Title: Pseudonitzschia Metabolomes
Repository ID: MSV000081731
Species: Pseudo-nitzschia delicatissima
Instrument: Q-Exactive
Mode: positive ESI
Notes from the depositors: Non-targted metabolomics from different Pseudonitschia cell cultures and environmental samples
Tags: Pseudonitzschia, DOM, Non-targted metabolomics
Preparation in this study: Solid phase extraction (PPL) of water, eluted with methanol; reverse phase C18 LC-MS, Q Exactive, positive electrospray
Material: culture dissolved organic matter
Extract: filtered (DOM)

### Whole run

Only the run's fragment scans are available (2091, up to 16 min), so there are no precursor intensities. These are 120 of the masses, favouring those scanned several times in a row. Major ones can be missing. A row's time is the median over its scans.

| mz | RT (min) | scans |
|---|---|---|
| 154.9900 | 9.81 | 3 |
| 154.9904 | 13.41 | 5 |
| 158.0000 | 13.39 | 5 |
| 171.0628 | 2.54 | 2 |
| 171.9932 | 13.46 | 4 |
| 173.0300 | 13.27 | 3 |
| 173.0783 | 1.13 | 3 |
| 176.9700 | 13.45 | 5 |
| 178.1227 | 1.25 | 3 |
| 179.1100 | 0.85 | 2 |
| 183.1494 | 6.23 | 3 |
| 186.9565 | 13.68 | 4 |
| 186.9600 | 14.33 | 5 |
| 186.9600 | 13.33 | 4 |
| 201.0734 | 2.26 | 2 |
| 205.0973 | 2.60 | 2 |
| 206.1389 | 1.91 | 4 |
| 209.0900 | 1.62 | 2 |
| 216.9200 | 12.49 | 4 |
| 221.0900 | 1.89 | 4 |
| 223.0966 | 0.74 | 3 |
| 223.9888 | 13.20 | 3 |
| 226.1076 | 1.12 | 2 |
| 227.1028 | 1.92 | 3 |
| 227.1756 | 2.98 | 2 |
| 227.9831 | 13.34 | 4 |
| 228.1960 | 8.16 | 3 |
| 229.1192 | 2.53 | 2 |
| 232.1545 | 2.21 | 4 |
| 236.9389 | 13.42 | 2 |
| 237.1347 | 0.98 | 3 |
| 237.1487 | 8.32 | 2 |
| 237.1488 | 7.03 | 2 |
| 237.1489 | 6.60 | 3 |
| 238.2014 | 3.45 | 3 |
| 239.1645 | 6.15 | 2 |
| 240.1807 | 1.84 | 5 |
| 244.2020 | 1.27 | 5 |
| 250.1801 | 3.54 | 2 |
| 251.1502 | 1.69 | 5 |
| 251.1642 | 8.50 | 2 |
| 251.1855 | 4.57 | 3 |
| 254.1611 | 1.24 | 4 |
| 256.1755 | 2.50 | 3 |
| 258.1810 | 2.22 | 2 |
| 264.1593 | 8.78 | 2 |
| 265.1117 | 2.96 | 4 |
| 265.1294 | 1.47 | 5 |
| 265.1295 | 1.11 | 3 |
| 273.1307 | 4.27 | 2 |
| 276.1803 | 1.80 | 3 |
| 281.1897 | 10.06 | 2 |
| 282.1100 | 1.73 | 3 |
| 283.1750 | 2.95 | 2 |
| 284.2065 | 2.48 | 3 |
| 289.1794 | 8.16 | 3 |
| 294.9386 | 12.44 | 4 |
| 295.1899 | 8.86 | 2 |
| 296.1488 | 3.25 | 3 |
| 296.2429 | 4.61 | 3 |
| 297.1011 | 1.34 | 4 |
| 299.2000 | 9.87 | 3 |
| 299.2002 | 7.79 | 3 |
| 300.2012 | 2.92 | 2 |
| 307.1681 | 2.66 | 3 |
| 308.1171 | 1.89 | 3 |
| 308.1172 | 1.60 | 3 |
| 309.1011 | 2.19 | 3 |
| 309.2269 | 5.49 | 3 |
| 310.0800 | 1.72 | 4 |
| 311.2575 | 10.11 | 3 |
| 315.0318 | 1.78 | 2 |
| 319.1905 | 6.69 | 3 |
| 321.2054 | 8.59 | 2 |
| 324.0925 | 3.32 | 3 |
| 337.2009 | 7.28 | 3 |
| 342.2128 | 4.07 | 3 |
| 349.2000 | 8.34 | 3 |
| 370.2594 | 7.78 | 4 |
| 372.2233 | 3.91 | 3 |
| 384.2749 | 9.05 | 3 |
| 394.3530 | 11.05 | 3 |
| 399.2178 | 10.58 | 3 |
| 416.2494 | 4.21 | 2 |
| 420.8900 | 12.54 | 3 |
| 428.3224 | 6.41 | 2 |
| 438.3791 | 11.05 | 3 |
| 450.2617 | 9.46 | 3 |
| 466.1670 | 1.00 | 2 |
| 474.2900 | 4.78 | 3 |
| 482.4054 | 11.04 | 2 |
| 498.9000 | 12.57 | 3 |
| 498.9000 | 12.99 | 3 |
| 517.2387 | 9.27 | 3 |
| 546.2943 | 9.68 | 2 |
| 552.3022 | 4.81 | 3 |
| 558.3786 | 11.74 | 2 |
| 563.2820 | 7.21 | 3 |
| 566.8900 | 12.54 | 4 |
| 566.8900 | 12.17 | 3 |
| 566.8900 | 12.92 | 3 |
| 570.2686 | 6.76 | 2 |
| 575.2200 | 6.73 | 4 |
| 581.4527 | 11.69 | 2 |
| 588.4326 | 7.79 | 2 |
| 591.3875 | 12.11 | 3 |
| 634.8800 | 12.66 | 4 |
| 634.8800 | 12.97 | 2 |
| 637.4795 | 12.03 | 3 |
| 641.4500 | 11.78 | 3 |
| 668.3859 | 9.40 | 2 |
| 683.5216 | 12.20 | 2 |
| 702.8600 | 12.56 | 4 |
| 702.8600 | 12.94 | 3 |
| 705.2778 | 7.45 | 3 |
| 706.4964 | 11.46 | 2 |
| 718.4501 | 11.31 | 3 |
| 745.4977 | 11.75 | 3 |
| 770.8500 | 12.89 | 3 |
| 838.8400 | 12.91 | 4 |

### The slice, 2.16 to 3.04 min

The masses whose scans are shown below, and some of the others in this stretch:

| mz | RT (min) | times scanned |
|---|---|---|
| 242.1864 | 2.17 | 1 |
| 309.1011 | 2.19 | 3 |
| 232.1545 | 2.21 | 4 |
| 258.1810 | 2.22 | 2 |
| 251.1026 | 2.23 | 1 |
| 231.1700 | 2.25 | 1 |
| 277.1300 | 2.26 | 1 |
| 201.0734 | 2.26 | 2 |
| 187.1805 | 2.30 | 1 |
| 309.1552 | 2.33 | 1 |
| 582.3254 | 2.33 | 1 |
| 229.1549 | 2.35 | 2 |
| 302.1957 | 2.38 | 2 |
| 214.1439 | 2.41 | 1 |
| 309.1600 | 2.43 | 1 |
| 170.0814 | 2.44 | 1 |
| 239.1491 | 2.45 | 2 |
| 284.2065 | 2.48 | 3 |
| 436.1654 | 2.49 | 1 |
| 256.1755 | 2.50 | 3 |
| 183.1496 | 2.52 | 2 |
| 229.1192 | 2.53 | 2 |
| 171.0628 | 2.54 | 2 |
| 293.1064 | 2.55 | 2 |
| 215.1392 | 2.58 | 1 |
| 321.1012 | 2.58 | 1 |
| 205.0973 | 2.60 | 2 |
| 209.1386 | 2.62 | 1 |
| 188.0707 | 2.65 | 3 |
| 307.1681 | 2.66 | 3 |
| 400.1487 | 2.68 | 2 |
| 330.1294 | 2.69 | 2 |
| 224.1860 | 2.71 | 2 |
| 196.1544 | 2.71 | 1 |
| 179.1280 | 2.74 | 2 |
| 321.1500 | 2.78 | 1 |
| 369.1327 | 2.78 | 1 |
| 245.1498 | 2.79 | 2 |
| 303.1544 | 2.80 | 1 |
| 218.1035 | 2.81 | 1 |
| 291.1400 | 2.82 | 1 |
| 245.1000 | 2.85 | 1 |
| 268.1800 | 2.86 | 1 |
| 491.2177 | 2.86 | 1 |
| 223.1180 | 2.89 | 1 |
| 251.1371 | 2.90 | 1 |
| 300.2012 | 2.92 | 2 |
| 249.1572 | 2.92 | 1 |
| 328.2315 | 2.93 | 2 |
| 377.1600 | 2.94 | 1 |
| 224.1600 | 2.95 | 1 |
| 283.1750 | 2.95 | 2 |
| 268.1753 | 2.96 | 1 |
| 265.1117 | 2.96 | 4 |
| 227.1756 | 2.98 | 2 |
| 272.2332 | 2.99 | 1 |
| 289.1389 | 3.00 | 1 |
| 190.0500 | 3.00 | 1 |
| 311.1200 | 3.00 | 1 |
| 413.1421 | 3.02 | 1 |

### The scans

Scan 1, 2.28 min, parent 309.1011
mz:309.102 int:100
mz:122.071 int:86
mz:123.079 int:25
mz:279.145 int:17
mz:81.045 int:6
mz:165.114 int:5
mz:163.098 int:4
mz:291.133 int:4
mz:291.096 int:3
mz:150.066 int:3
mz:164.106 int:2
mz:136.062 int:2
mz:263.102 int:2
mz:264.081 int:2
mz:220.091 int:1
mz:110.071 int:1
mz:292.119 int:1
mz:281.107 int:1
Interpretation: Tentatively cycotiamine, CC(=C1CCOC(=O)S1)N(C=O)Cc1cnc(C)nc1N (C13H16N4O3S, [M+H]+). (p = 0.53).
Assigned peaks:
- 81.045 C4H5N2+
- 122.071 C6H8N3+ (C7H9NO3S lost)
- 123.079 C6H9N3+•
- 163.098 C8H11N4+ (C5H6O3S lost)
- 165.114 C8H13N4+ (C5H4O3S lost)
- 309.102 C13H17N4O3S+ (precursor)
Candidates for C13H16N4O3S [M+H]+, with the chance of each:
- 53% cycotiamine, CC(=C1CCOC(=O)S1)N(C=O)Cc1cnc(C)nc1N
- 47% other

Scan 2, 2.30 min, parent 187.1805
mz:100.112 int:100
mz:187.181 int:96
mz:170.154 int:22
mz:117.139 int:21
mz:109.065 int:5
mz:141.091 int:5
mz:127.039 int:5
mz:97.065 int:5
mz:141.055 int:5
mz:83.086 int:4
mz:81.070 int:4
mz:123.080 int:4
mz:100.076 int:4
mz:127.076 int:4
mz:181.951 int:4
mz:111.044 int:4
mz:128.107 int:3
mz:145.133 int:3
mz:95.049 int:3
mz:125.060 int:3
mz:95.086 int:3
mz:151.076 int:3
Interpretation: Ion C10H23N2O+, likely [M+H]+ of C10H22N2O; structure open. (p = 0.95).
Assigned peaks:
- 81.070 C6H9+
- 83.086 C6H11+ (C4H12N2O lost)
- 97.065 C6H9O+
- 100.076 C5H10NO+ (C5H13N lost)
- 100.112 C6H14N+ (C4H9NO lost)
- 117.139 C6H17N2+ (C4H6O lost)
- 170.154 C10H20NO+ (NH3 lost)
- 187.181 C10H23N2O+ (precursor)
Candidates for C10H22N2O [M+H]+, with the chance of each:
- 17% N-(6-aminohexyl)butanamide, CCCC(=O)NCCCCCCN (in silico)
- 83% other

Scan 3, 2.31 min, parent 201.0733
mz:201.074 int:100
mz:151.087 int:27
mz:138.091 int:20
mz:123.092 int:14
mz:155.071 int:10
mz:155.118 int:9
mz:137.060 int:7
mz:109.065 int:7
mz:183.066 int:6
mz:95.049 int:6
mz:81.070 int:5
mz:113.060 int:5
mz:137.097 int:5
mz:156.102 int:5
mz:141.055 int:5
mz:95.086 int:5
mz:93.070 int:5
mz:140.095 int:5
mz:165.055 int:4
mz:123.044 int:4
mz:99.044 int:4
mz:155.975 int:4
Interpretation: Tentative composition C7H14NaO5+. This ion alone may not settle the call.

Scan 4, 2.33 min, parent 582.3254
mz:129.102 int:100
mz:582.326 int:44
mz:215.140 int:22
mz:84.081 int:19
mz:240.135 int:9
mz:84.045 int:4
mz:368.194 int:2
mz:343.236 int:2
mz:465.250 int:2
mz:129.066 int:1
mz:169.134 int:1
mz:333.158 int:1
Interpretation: Ion formula C26H44N7O8+; adduct and structure open. (p = 0.93). Likely class: Polypeptides.
Assigned peaks:
- 84.045 C4H6NO+
- 84.081 C5H10N+
- 129.102 C6H13N2O+
- 215.140 C10H19N2O3+
- 240.135 C11H18N3O3+
- 582.326 C26H44N7O8+ (precursor)

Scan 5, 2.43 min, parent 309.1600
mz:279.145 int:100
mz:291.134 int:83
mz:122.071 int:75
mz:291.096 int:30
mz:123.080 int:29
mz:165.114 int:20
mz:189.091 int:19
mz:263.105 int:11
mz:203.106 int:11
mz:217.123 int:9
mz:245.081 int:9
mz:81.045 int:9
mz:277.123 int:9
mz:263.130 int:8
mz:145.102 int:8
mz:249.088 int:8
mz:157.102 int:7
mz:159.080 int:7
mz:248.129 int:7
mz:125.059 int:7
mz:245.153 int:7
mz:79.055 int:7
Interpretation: Small ions: 145.102 C11H13+, 122.071 C6H8N3+, 81.045 C4H5N2+, 79.055 C6H7+. Formula: undetermined. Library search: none.

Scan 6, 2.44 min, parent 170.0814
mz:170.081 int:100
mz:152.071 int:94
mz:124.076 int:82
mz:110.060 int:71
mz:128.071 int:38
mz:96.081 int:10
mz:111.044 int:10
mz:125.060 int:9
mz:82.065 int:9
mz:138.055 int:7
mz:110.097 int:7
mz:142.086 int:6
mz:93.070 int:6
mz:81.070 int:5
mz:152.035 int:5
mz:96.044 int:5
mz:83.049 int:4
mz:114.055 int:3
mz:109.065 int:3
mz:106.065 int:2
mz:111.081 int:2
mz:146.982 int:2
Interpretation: Ion formula C8H12NO3+; adduct and structure open. (p = 0.99).
Assigned peaks:
- 81.070 C6H9+ (C2H3NO3 lost)
- 82.065 C5H8N+ (C3H4O3 lost)
- 83.049 C5H7O+ (C3H5NO2 lost)
- 93.070 C7H9+ (CH3NO3 lost)
- 96.044 C5H6NO+ (C3H6O2 lost)
- 96.081 C6H10N+ (C2H2O3 lost)
- 110.060 C6H8NO+ (C2H4O2 lost)
- 111.044 C6H7O2+ (C2H5NO lost)
- 124.076 C7H10NO+ (CH2O2 lost)
- 125.060 C7H9O2+ (CH3NO lost)
- 128.071 C6H10NO2+ (C2H2O lost)
- 138.055 C7H8NO2+ (CH4O lost)
- 142.086 C7H12NO2+ (CO lost)
- 152.071 C8H10NO2+ (H2O lost)
- 170.081 C8H12NO3+ (precursor)

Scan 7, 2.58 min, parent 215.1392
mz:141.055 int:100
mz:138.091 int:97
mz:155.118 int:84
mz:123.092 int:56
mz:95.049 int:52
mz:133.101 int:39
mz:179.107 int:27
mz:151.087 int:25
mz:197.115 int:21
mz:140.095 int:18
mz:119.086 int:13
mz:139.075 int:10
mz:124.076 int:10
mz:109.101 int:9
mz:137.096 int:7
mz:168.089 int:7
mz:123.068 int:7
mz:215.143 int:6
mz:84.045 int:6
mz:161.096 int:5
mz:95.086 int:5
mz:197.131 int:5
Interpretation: Tentative composition C10H19N2O3+. (p = 0.84).
Assigned peaks:
- 84.045 C4H6NO+ (C6H13NO2 lost)
- 95.049 C6H7O+ (C4H12N2O2 lost)
- 95.086 C7H11+ (C3H8N2O3 lost)
- 109.101 C8H13+ (C2H6N2O3 lost)
- 119.086 C9H11+
- 123.092 C7H11N2+ (C3H8O3 lost)
- 124.076 C7H10NO+ (C3H9NO2 lost)
- 137.096 C9H13O+ (CH6N2O2 lost)
- 138.091 C8H12NO+ (C2H7NO2 lost)
- 139.075 C8H11O2+ (C2H8N2O lost)
- 141.055 C7H9O3+ (C3H10N2 lost)
- 151.087 C8H11N2O+
- 155.118 C8H15N2O+ (C2H4O2 lost)

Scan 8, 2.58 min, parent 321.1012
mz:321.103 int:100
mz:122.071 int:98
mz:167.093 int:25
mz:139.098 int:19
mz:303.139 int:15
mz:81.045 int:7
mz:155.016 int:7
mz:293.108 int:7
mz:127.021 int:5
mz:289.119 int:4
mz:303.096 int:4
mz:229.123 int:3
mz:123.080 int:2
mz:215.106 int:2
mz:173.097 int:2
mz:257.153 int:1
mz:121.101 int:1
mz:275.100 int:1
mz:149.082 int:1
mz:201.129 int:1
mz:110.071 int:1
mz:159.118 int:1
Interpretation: Tentative composition C14H17N4O3S+. (p = 0.58).
Assigned peaks:
- 81.045 C4H5N2+
- 122.071 C6H8N3+ (C8H9NO3S lost)
- 127.021 C6H7OS+ (C8H10N4O2 lost)
- 139.098 C6H11N4+ (C8H6O3S lost)
- 155.016 C7H7O2S+ (C7H10N4O lost)
- 167.093 C7H11N4O+ (C7H6O2S lost)
- 293.108 C13H17N4O2S+ (CO lost)
- 321.103 C14H17N4O3S+ (precursor)

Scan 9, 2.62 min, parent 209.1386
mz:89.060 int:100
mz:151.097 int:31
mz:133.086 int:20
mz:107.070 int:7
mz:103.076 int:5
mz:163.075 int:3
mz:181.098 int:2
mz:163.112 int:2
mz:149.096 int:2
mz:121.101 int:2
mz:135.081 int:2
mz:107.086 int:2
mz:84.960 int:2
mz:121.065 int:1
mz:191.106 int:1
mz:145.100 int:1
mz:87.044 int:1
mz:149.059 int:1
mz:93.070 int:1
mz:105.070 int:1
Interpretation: Ion C9H21O5+, likely [M+H]+ of C9H20O5; structure open. (p = 0.99). Likely class: Organooxygen compounds.
Assigned peaks:
- 89.060 C4H9O2+ (C5H12O3 lost)
- 103.076 C5H11O2+ (C4H10O3 lost)
- 107.070 C4H11O3+ (C5H10O2 lost)
- 133.086 C6H13O3+ (C3H8O2 lost)
- 151.097 C6H15O4+ (C3H6O lost)

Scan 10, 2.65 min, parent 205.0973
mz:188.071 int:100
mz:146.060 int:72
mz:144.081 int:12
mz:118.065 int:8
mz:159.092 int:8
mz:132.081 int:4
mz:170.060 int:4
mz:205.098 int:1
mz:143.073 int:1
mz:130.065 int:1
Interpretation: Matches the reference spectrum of Tryptophan. Formula C11H12N2O2, ion [M+H]+, structure NC(Cc1c[nH]c2ccccc12)C(=O)O. Alternative with the same formula: O=C(O)CNCc1c[nH]c2ccccc12. (Organoheterocyclic compounds / Indoles and derivatives).
Assigned peaks:
- 118.065 C8H8N+ (C3H5NO2 lost)
- 130.065 C9H8N+ (C2H5NO2 lost)
- 132.081 C9H10N+ (C2H3NO2 lost)
- 144.081 C10H10N+ (CH3NO2 lost)
- 146.060 C9H8NO+ (C2H5NO lost)
- 159.092 C10H11N2+ (CH2O2 lost)
- 170.060 C11H8NO+ (H2O + NH3 lost)
- 188.071 C11H10NO2+ (NH3 lost)
- 205.098 C11H13N2O2+ (precursor)

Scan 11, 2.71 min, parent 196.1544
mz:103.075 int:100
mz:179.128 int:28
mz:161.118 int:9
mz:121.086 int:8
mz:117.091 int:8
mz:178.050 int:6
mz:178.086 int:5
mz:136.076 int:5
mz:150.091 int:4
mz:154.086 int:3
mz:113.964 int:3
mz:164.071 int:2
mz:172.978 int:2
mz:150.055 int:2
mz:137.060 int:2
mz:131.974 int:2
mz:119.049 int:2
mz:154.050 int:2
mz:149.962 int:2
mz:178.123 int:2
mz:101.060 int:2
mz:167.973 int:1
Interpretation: Ion C8H22NO4+, likely [M+NH4]+ of C8H18O4; structure open. (p = 0.98). Likely class: Organooxygen compounds.
Assigned peaks:
- 103.075 C5H11O2+
- 117.091 C6H13O2+
- 121.086 C5H13O3+ (C3H9NO lost)
- 161.118 C8H17O3+ (H2O + NH3 lost)
- 179.128 C8H19O4+ (NH3 lost)
Candidates for C8H18O4 [M+NH4]+, with the chance of each:
- 8% 2-(2-(2-ethoxyethoxy)ethoxy)ethanol, COCCOCCOCCOC
- 3% 3-[3-(2-hydroxyethoxy)propoxy]propan-1-ol, OCCCOCCCOCCO
- 3% 1-[1-(2-hydroxyethoxy)propan-2-yloxy]propan-2-ol, CC(O)COC(C)COCCO (in silico)
- 86% other

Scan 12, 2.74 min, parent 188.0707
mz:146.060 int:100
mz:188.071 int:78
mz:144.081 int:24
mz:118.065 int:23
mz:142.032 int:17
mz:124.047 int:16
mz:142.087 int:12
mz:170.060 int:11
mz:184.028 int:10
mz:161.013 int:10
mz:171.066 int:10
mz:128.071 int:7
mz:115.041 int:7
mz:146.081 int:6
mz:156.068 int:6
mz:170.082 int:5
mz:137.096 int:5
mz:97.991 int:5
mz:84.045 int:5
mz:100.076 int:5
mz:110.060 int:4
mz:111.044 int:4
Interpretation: Appears at about the same time as scan 10, and together they fit one molecule, C11H12N2O2, as [M+H]+ there and [M+H-NH3]+ here. The ion is then C11H10NO2+.
Assigned peaks:
- 84.045 C4H6NO+ (C7H4O lost)
- 111.044 C6H7O2+ (C5H3N lost)
- 118.065 C8H8N+ (C3H2O2 lost)
- 144.081 C10H10N+ (CO2 lost)
- 146.060 C9H8NO+ (C2H2O lost)
- 170.060 C11H8NO+ (H2O lost)
- 188.071 C11H10NO2+ (precursor)

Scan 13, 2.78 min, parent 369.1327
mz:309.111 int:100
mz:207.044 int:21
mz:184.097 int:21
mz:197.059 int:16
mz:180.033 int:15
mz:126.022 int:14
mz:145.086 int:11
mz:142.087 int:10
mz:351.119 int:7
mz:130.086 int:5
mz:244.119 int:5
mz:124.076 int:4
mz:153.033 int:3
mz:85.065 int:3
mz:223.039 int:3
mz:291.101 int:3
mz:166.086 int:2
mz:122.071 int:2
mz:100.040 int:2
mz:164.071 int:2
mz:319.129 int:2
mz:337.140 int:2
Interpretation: Ion C13H25N2O8S+, likely [M+H]+ of C13H24N2O8S; structure open. (p = 0.94). Likely class: Carboxylic acids and derivatives.
Assigned peaks:
- 126.022 C2H8NO3S+
- 130.086 C6H12NO2+
- 142.087 C7H12NO2+
- 145.086 C7H13O3+
- 180.033 C5H10NO4S+ (C8H15NO4 lost)
- 184.097 C9H14NO3+ (C4H11NO5S lost)
- 207.044 C6H11N2O4S+ (C7H14O4 lost)
- 244.119 C11H18NO5+ (C2H7NO3S lost)
- 309.111 C11H21N2O6S+ (C2H4O2 lost)
Candidates for C13H24N2O8S [M+H]+, with the chance of each:
- 22% CC(=O)OCC(C)(C)C(O)C(=O)NCCC(=O)NCCS(=O)(=O)O (in silico)
- 78% other

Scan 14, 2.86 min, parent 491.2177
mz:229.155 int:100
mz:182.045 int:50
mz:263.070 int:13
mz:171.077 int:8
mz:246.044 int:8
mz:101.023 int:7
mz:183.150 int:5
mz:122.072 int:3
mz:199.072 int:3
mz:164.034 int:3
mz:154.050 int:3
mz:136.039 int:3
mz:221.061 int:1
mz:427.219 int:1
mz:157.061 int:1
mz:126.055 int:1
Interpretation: Ion formula C20H35N4O8S+; adduct and structure open. (p = 1.00). Likely class: Polypeptides.
Assigned peaks:
- 101.023 C4H5O3+
- 171.077 C7H11N2O3+
- 182.045 C8H8NO4+
- 183.150 C10H19N2O+
- 229.155 C11H21N2O3+
- 246.044 C9H12NO5S+

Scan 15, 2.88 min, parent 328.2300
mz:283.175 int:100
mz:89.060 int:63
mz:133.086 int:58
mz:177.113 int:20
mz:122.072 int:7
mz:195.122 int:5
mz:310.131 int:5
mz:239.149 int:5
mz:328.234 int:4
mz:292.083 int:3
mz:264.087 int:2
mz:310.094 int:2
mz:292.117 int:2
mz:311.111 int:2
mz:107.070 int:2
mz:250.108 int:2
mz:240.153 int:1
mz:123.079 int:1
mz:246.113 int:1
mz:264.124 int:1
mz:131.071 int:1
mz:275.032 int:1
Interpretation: Small ions: 122.072 C6H8N3+, 89.060 C4H9O2+. Possible markers: 89.060 (polyethylene glycol unit). Formula: undetermined. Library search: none.

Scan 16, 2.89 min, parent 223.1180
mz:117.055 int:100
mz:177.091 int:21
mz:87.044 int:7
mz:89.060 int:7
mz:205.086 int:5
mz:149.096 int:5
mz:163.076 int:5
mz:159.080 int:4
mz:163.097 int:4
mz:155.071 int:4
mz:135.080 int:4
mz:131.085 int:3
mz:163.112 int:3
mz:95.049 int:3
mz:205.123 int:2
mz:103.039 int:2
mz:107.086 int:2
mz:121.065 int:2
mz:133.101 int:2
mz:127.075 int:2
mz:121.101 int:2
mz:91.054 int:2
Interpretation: Ion C9H19O6+, likely [M+H]+ of C9H18O6; structure open. (p = 0.97).
Assigned peaks:
- 87.044 C4H7O2+ (C5H12O4 lost)
- 89.060 C4H9O2+ (C5H10O4 lost)
- 117.055 C5H9O3+ (C4H10O3 lost)

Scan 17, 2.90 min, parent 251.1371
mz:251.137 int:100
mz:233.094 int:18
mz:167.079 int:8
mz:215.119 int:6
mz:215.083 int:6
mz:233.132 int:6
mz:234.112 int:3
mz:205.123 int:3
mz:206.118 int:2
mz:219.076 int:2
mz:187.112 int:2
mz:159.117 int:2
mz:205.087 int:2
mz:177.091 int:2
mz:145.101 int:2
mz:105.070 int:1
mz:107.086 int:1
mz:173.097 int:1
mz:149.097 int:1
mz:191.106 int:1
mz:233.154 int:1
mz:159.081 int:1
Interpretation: Tentative composition C11H20N2NaO3+. This ion alone may not settle the call.

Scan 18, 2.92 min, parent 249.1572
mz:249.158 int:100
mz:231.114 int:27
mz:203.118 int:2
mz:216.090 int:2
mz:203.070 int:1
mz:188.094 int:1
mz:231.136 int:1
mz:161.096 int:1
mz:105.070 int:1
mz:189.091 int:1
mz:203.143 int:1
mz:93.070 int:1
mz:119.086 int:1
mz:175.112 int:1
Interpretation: Ion formula C12H22N2NaO2+; adduct and structure open. This ion alone may not settle the call.

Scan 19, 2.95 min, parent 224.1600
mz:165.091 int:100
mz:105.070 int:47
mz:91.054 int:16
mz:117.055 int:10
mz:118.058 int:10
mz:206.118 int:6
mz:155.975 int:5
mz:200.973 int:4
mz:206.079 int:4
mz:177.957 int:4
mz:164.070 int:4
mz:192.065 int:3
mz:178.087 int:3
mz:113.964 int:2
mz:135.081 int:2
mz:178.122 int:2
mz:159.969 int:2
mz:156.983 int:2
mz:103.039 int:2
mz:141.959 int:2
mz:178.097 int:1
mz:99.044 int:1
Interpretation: Formula: undetermined. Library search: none.

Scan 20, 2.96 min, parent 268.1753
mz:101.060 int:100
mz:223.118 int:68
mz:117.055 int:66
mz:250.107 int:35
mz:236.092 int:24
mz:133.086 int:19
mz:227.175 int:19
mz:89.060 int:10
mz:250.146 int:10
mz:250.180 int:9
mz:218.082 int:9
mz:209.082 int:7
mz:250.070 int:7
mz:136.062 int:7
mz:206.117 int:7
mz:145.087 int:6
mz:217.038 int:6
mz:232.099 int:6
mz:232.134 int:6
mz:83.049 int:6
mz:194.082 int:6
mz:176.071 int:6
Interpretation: Ion C11H26NO6+, likely [M+NH4]+ of C11H22O6; structure open. A better scan would help confirm this. (p = 0.84).
Assigned peaks:
- 83.049 C5H7O+
- 89.060 C4H9O2+ (C7H17NO4 lost)
- 101.060 C5H9O2+
- 117.055 C5H9O3+
- 133.086 C6H13O3+ (C5H13NO3 lost)
- 145.087 C7H13O3+
- 223.118 C9H19O6+ (C2H7N lost)

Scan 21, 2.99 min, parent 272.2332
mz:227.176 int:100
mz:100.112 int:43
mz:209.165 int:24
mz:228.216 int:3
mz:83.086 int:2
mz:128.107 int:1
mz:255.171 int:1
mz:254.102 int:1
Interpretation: Losses from the precursor: C2H7N to 227.176. Candidate ion formulas, none certain: C14H30N3O2+ 0.78. The first would be C14H29N3O2 as [M+H]+. Under C14H30N3O2+: assigned ions: 227.176 C12H23N2O2+, 209.165 C12H21N2O+, 100.112 C6H14N+. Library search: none.

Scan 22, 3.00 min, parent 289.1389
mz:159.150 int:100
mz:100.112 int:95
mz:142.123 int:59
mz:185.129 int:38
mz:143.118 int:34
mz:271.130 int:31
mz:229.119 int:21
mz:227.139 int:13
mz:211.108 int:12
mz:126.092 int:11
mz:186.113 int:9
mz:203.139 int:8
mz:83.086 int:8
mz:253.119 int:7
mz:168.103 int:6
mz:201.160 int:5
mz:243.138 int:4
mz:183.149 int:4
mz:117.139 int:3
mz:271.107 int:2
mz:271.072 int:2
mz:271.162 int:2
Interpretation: Ion C12H21N2O6+, likely [M+H]+ of C12H20N2O6; structure open. (p = 0.99). Likely class: Carboxylic acids and derivatives.
Assigned peaks:
- 83.086 C6H11+
- 100.112 C6H14N+ (C6H7NO6 lost)
- 126.092 C7H12NO+ (C5H9NO5 lost)
- 142.123 C8H16NO+ (C4H5NO5 lost)
- 143.118 C7H15N2O+ (C5H6O5 lost)
- 159.150 C8H19N2O+ (C4H2O5 lost)
- 168.103 C9H14NO2+ (C3H7NO4 lost)
- 183.149 C10H19N2O+ (C2H2O5 lost)
- 185.129 C9H17N2O2+ (C3H4O4 lost)
- 186.113 C9H16NO3+ (C3H5NO3 lost)
- 201.160 C10H21N2O2+ (C2O4 lost)
- 203.139 C9H19N2O3+ (C3H2O3 lost)
- 211.108 C10H15N2O3+ (C2H6O3 lost)
- 227.139 C11H19N2O3+ (CH2O3 lost)
- 229.119 C10H17N2O4+ (C2H4O2 lost)
- 253.119 C12H17N2O4+ (2 H2O lost)
- 271.130 C12H19N2O5+ (H2O lost)
Candidates for C12H20N2O6 [M+H]+, with the chance of each:
- 13% O=C(O)CC(=O)NCCCCCCNC(=O)CC(=O)O (in silico)
- 87% other

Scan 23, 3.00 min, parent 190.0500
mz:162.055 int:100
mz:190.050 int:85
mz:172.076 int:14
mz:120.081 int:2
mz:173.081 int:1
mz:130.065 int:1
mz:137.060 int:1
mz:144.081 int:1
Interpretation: Tentatively Kynurenic acid, O=C(O)c1cc(=O)c2ccccc2[nH]1 (C10H7NO3, [M+H]+). (p = 0.60).
Assigned peaks:
- 162.055 C9H8NO2+ (CO lost)
- 190.050 C10H8NO3+ (precursor)
Candidates for C10H7NO3 [M+H]+, with the chance of each:
- 60% Kynurenic acid, O=C(O)c1cc(=O)c2ccccc2[nH]1
- 5% 8-hydroxy-2-quinolinecarboxylic acid, O=C(O)c1ccc2cccc(O)c2n1
- 35% other

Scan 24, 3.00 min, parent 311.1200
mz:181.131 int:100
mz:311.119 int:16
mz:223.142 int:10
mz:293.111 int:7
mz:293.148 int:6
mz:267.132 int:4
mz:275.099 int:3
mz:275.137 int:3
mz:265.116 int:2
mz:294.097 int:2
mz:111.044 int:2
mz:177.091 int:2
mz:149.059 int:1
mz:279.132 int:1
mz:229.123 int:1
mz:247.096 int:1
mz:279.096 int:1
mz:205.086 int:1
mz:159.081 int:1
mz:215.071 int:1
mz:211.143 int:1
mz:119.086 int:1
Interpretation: Appears at about the same time as scan 22, and together they fit one molecule, C12H20N2O6, as [M+H]+ there and [M+Na]+ here. That would make the ion C12H20N2NaO6+.
Assigned peaks:
- 181.131 C8H18N2NaO+ (C4H2O5 lost)
- 223.142 C10H20N2NaO2+ (C2O4 lost)
- 293.111 C12H18N2NaO5+ (H2O lost)
- 311.119 C12H20N2NaO6+ (precursor)

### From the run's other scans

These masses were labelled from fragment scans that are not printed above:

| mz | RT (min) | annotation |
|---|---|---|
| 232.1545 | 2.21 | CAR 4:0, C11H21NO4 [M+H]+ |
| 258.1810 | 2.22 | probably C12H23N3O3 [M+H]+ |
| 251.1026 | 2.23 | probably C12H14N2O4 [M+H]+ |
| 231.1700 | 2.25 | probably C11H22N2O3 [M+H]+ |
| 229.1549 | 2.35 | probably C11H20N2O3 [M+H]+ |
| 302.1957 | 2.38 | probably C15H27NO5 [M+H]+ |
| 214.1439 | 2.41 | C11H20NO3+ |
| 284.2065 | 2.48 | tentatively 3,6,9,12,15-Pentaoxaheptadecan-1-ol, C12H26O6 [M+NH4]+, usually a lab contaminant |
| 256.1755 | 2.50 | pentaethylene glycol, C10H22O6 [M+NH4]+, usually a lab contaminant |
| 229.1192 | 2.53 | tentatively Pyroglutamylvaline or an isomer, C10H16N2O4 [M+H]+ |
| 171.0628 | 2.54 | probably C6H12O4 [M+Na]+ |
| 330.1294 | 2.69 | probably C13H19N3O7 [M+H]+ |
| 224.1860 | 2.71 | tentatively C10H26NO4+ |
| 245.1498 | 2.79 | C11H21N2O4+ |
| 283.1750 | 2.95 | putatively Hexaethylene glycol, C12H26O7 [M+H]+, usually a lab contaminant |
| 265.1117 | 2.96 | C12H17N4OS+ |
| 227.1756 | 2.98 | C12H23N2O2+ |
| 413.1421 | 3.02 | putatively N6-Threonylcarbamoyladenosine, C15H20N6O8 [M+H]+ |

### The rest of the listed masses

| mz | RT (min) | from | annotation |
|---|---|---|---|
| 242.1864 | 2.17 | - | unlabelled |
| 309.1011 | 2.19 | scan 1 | tentatively cycotiamine, C13H16N4O3S [M+H]+ |
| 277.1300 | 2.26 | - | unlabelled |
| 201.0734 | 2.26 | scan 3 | tentatively C7H14NaO5+ |
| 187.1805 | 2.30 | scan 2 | probably C10H22N2O [M+H]+ |
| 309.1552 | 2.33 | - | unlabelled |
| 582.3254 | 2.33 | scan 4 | C26H44N7O8+ |
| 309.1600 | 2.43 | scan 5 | unlabelled |
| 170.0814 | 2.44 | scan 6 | C8H12NO3+ |
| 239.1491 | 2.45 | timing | probably [M+H]+ of the molecule that gives 256.1755 (pentaethylene glycol), usually a lab contaminant |
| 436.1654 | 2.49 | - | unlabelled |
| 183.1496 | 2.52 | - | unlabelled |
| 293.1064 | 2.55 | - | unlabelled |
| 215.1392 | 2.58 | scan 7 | tentatively C10H19N2O3+ |
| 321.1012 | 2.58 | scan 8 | tentatively C14H17N4O3S+ |
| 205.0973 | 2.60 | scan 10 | putatively Tryptophan or an isomer, C11H12N2O2 [M+H]+ |
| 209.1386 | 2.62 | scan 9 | probably C9H20O5 [M+H]+, in a PEG-type series, so probably a contaminant |
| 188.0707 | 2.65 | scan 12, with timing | probably [M+H-NH3]+ of the molecule that gives 205.0973 (putatively Tryptophan or an isomer) |
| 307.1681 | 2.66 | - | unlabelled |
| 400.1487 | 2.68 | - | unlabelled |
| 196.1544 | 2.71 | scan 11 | probably C8H18O4 [M+NH4]+ |
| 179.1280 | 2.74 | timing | probably [M+H]+ of the molecule that gives 196.1544 (C8H18O4) |
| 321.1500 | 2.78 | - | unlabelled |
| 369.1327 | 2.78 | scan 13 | probably C13H24N2O8S [M+H]+ |
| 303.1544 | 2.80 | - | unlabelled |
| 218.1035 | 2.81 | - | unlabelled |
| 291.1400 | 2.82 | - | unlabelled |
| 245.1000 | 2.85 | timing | probably [M+Na]+ of the molecule that gives 223.1180 (C9H18O6) |
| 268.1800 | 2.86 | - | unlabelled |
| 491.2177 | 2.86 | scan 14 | C20H35N4O8S+ |
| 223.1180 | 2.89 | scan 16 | probably C9H18O6 [M+H]+ |
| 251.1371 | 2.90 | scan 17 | tentatively C11H20N2NaO3+ |
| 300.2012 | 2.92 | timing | probably [M+NH4]+ of the molecule that gives 283.1750 (putatively Hexaethylene glycol), usually a lab contaminant |
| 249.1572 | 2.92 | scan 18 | probably C12H22N2NaO2+ |
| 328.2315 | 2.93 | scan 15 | unlabelled |
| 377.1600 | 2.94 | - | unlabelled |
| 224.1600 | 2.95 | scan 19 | unlabelled |
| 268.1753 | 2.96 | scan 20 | probably C11H22O6 [M+NH4]+ |
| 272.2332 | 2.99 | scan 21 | unlabelled |
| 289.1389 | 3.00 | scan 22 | probably C12H20N2O6 [M+H]+ |
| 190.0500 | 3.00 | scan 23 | tentatively Kynurenic acid, C10H7NO3 [M+H]+ |
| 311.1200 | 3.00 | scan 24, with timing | probably [M+Na]+ of the molecule that gives 289.1389 (C12H20N2O6) |

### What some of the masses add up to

- At 2.50 min, 2 masses probably come from one molecule, pentaethylene glycol (C10H22O6), usually a lab contaminant: 256.1755 [M+NH4]+ and 239.1491 [M+H]+.
- At 2.60 min, 2 masses probably come from one molecule, putatively Tryptophan or an isomer (C11H12N2O2): 205.0973 [M+H]+ and 188.0707 [M+H-NH3]+.
- At 2.71 min, 2 masses probably come from one molecule, C8H18O4: 196.1544 [M+NH4]+ and 179.1280 [M+H]+.
- At 2.89 min, 2 masses probably come from one molecule, C9H18O6: 223.1180 [M+H]+ and 245.1000 [M+Na]+.
- At 2.95 min, 2 masses probably come from one molecule, putatively Hexaethylene glycol (C12H26O7), usually a lab contaminant: 283.1750 [M+H]+ and 300.2012 [M+NH4]+.
- At 3.00 min, 2 masses probably come from one molecule, C12H20N2O6: 289.1389 [M+H]+ and 311.1200 [M+Na]+.